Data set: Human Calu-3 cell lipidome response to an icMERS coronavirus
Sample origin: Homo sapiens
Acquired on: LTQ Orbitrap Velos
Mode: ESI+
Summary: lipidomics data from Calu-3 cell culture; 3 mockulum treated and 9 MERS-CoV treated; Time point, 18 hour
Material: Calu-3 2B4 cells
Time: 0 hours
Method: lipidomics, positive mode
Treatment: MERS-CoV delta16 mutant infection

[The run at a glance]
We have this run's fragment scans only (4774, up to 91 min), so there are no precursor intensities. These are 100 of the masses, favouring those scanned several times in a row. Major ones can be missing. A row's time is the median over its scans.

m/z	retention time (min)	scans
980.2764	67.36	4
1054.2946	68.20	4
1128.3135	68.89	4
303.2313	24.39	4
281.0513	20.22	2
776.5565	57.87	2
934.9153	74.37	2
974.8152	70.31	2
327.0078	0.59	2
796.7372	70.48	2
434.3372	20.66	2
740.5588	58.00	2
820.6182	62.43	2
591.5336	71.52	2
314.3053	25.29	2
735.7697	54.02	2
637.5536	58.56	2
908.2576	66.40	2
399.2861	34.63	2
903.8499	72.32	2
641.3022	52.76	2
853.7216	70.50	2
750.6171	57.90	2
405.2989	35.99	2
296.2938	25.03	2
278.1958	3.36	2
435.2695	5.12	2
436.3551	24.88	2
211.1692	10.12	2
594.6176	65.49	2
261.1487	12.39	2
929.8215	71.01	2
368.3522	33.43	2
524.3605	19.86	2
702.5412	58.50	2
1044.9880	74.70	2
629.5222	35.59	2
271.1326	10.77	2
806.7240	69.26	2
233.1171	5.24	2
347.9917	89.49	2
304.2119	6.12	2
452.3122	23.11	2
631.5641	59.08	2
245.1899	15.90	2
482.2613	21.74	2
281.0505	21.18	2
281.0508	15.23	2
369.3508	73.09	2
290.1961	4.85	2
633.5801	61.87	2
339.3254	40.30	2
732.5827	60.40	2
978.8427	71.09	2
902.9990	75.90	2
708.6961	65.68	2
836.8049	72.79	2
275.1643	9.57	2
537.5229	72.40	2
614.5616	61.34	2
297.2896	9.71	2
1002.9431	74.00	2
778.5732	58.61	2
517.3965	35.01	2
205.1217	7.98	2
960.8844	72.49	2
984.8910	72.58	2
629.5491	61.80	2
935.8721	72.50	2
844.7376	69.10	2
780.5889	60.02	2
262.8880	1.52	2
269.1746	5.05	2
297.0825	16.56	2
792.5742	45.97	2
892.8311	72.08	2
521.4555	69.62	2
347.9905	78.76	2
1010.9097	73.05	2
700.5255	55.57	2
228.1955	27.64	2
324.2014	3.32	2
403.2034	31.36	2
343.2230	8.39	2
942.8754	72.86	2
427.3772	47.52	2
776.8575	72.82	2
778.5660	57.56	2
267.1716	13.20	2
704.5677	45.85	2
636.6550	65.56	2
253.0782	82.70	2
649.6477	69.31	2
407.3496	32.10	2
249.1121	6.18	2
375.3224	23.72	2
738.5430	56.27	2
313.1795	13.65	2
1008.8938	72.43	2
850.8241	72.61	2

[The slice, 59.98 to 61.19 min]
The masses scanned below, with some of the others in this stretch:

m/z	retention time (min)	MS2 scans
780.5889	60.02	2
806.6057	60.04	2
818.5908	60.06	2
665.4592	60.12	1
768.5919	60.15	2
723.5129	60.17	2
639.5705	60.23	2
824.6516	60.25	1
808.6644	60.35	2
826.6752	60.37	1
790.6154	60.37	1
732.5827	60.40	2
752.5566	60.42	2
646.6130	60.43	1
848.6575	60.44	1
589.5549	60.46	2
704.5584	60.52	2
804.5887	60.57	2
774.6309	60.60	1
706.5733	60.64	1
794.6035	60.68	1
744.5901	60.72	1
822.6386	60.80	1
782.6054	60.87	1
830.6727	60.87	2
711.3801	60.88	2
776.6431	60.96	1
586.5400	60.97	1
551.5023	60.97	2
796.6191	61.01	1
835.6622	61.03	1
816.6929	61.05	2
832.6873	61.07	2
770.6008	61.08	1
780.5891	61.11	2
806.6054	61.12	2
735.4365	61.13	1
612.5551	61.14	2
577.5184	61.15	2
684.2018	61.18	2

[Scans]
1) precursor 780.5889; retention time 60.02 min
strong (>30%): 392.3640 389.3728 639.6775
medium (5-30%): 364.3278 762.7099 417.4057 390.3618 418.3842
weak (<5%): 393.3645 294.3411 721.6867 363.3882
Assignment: Likely the lipid PE 40:3 (C45H84NO8P, [M+H-H2O]+).

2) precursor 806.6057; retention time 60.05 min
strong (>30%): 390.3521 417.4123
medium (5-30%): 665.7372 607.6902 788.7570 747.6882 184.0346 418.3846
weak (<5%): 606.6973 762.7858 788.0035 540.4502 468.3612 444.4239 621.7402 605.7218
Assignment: Tentative composition C47H85NO7P+. This scan alone may not settle the call.

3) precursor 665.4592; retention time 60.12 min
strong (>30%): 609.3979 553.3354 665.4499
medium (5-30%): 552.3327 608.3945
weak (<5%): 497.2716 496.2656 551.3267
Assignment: Neutral losses: C4H8 to 609.3979. Ranked ion formulas (unconfirmed): C38H65O9+, score 0.09.

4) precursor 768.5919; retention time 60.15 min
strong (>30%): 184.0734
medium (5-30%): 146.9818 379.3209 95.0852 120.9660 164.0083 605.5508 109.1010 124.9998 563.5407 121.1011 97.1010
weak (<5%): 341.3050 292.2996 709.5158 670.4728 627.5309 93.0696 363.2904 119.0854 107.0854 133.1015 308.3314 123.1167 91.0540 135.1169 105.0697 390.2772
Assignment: Low-mass fragments fit 121.1011 C9H13+, 109.1010 C8H13+, 97.1010 C7H13+, 95.0852 C7H11+.

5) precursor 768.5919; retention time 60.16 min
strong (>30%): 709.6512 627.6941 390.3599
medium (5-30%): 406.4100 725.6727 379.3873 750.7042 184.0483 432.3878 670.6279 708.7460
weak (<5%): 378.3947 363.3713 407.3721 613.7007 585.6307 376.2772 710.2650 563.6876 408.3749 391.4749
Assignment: Tentative composition C44H83NO7P+. This scan alone may not settle the call. Some main peaks are unassigned, so the spectrum may be mixed.

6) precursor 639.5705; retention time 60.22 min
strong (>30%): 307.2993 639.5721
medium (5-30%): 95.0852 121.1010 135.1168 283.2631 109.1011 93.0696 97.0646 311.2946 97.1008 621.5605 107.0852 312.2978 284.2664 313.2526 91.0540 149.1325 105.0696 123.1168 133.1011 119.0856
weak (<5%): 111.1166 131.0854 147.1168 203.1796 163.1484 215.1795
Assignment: Tentative composition C43H75O3+.
Peak assignments: m/z 91.0540 C7H7+; m/z 93.0696 C7H9+; m/z 95.0852 C7H11+; m/z 97.0646 C6H9O+; m/z 97.1008 C7H13+; m/z 105.0696 C8H9+; m/z 107.0852 C8H11+; m/z 109.1011 C8H13+; m/z 111.1166 C8H15+; m/z 119.0856 C9H11+; m/z 121.1010 C9H13+; m/z 123.1168 C9H15+; m/z 131.0854 C10H11+; m/z 133.1011 C10H13+; m/z 135.1168 C10H15+; m/z 149.1325 C11H17+; m/z 283.2631 C18H35O2+; m/z 307.2993 C21H39O+; m/z 311.2946 C20H39O2+; m/z 313.2526 C22H33O+; m/z 621.5605 C43H73O2+; m/z 639.5721 precursor

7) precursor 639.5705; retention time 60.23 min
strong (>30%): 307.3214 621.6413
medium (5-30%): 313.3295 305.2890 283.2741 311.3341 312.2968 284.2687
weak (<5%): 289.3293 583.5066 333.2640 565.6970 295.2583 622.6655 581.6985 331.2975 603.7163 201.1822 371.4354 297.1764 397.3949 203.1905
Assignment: Tentative composition C43H75O3+. This scan alone may not settle the call. Some main peaks are unassigned, so the spectrum may be mixed.

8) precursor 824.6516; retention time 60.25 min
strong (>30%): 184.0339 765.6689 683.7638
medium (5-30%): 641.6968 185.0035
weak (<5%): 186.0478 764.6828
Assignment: Ion formula C48H91NO7P+; adduct and structure open. This scan alone may not settle the call. Some main peaks are unassigned, so the spectrum may be mixed.

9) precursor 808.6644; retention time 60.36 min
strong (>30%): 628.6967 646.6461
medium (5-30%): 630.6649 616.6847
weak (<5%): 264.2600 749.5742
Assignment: Ion formula C48H90NO8+; adduct and structure open. This scan alone may not settle the call. Some main peaks are unassigned, so the spectrum may be mixed.

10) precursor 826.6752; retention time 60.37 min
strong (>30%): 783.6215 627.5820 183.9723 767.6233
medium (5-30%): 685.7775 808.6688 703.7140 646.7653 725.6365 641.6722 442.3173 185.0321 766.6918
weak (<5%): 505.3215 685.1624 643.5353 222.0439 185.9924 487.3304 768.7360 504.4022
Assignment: A weak lead: HexCer 42:2;O3, C48H91NO9, [M+H]+. (p = 0.66).
Peak assignments: m/z 442.3173 C24H44NO6+; m/z 767.6233 C45H85NO8+•; m/z 783.6215 C45H85NO9+•; m/z 808.6688 C48H90NO8+

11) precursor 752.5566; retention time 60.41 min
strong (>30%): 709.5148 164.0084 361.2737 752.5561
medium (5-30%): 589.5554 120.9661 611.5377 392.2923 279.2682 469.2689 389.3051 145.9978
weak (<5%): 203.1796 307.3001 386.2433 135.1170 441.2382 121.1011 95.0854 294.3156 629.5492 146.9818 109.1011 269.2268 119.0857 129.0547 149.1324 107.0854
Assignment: A weak lead: PE O-36:2, C41H80NO7P, [M+Na]+. This scan alone may not settle the call. (p = 0.56).
Peak assignments: m/z 145.9978 C2H6NNaO3P+; m/z 164.0084 C2H8NNaO4P+; m/z 203.1796 C15H23+; m/z 279.2682 C19H35O+; m/z 307.3001 C21H39O+; m/z 361.2737 C23H37O3+; m/z 389.3051 C25H41O3+; m/z 469.2689 C23H43NaO6P+; m/z 589.5554 C39H73O3+; m/z 611.5377 C39H72NaO3+; m/z 709.5148 C39H75NaO7P+; m/z 752.5561 precursor

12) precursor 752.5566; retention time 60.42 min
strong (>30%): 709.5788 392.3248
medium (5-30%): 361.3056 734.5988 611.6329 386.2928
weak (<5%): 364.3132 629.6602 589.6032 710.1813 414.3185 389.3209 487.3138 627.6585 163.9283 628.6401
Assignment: Ion formula C41H80NNaO7P+; adduct and structure open. This scan alone may not settle the call.

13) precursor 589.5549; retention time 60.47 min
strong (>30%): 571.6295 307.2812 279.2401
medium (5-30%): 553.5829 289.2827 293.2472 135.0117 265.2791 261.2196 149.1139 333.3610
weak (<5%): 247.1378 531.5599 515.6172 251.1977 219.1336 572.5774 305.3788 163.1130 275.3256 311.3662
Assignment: Ion formula C39H73O3+; adduct and structure open. This scan alone may not settle the call. Some main peaks are unassigned, so the spectrum may be mixed.

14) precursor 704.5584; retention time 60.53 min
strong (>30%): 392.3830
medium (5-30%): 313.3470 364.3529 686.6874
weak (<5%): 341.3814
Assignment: Tentative composition C39H79NO7P+. This scan alone may not settle the call.

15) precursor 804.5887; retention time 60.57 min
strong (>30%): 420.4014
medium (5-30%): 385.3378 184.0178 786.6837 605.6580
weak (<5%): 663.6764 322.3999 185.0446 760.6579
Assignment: Ion formula C47H83NO7P+; adduct and structure open. This scan alone may not settle the call. Some main peaks are unassigned, so the spectrum may be mixed.

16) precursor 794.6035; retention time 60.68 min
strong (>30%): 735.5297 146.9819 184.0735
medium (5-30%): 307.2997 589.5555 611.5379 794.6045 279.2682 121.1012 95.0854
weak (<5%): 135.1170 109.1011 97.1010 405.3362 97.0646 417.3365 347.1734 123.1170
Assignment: A weak lead: PC O-36:2, C44H86NO7P, [M+Na]+. (p = 0.66).
Peak assignments: m/z 95.0854 C7H11+; m/z 109.1011 C8H13+; m/z 121.1012 C9H13+; m/z 135.1170 C10H15+; m/z 146.9819 C2H5NaO4P+; m/z 279.2682 C19H35O+; m/z 307.2997 C21H39O+; m/z 589.5555 C39H73O3+; m/z 735.5297 C41H77NaO7P+; m/z 794.6045 precursor

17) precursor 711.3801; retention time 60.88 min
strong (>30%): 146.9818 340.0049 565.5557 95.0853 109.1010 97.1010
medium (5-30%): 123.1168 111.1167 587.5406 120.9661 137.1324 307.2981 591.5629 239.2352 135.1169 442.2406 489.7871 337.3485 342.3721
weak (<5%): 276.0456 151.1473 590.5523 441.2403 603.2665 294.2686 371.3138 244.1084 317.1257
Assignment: Low-mass fragments fit 137.1324 C10H17+, 135.1169 C10H15+, 123.1168 C9H15+, 111.1167 C8H15+, 109.1010 C8H13+, 97.1010 C7H13+, 95.0853 C7H11+.

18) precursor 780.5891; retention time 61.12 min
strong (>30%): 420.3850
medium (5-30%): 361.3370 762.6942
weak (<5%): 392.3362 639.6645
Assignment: Ion formula C45H83NO7P+; adduct and structure open. This scan alone may not settle the call. (p = 0.98).
Peak assignments: m/z 420.3850 C27H50NO2+

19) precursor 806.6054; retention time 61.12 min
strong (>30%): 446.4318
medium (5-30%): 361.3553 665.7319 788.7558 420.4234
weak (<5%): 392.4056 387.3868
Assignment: Tentative composition C47H85NO7P+. This scan alone may not settle the call.

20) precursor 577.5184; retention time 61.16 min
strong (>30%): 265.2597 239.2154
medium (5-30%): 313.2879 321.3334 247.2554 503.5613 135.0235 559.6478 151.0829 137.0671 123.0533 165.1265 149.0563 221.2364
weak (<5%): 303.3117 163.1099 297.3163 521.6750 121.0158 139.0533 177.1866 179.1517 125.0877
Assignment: Tentative composition C37H69O4+. This scan alone may not settle the call.

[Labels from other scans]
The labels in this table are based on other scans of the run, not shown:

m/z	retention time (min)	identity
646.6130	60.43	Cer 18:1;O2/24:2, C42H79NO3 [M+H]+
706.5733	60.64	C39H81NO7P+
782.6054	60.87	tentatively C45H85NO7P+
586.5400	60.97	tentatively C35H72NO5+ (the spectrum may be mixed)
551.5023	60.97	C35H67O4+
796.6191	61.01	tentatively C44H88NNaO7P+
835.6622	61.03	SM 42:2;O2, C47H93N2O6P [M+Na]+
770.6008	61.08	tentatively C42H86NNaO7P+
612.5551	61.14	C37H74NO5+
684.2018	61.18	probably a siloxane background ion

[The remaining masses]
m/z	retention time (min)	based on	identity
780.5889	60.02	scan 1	likely PE 40:3, C45H84NO8P [M+H-H2O]+
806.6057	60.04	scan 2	tentatively C47H85NO7P+
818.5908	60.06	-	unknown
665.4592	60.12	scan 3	unknown
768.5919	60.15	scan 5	tentatively C44H83NO7P+ (the spectrum may be mixed)
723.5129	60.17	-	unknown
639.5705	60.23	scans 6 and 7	tentatively C43H75O3+
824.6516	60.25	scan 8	probably C48H91NO7P+ (the spectrum may be mixed)
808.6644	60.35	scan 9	probably C48H90NO8+ (the spectrum may be mixed)
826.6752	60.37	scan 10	tentatively HexCer 42:2;O3, C48H91NO9 [M+H]+
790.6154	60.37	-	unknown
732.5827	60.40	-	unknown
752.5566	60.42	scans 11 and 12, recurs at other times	tentatively PE O-36:2, C41H80NO7P [M+Na]+ (perhaps background, or a peak's tail)
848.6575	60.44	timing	probably [M+Na]+ of the molecule that gives 826.6752 (tentatively HexCer 42:2;O3)
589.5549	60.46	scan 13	probably C39H73O3+ (the spectrum may be mixed)
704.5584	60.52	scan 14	tentatively C39H79NO7P+
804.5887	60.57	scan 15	probably C47H83NO7P+ (the spectrum may be mixed)
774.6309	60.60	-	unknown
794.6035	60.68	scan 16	tentatively PC O-36:2, C44H86NO7P [M+Na]+
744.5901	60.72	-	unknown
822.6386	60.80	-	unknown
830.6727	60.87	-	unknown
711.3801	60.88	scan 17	unknown
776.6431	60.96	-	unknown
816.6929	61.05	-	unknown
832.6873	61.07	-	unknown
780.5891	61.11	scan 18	probably C45H83NO7P+
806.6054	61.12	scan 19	tentatively C47H85NO7P+
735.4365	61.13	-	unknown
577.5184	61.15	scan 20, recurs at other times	tentatively C37H69O4+ (perhaps background, or a peak's tail)

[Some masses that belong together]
- At 60.37 min, 2 masses probably come from one molecule, tentatively HexCer 42:2;O3 (C48H91NO9): 826.6752 [M+H]+ and 848.6575 [M+Na]+.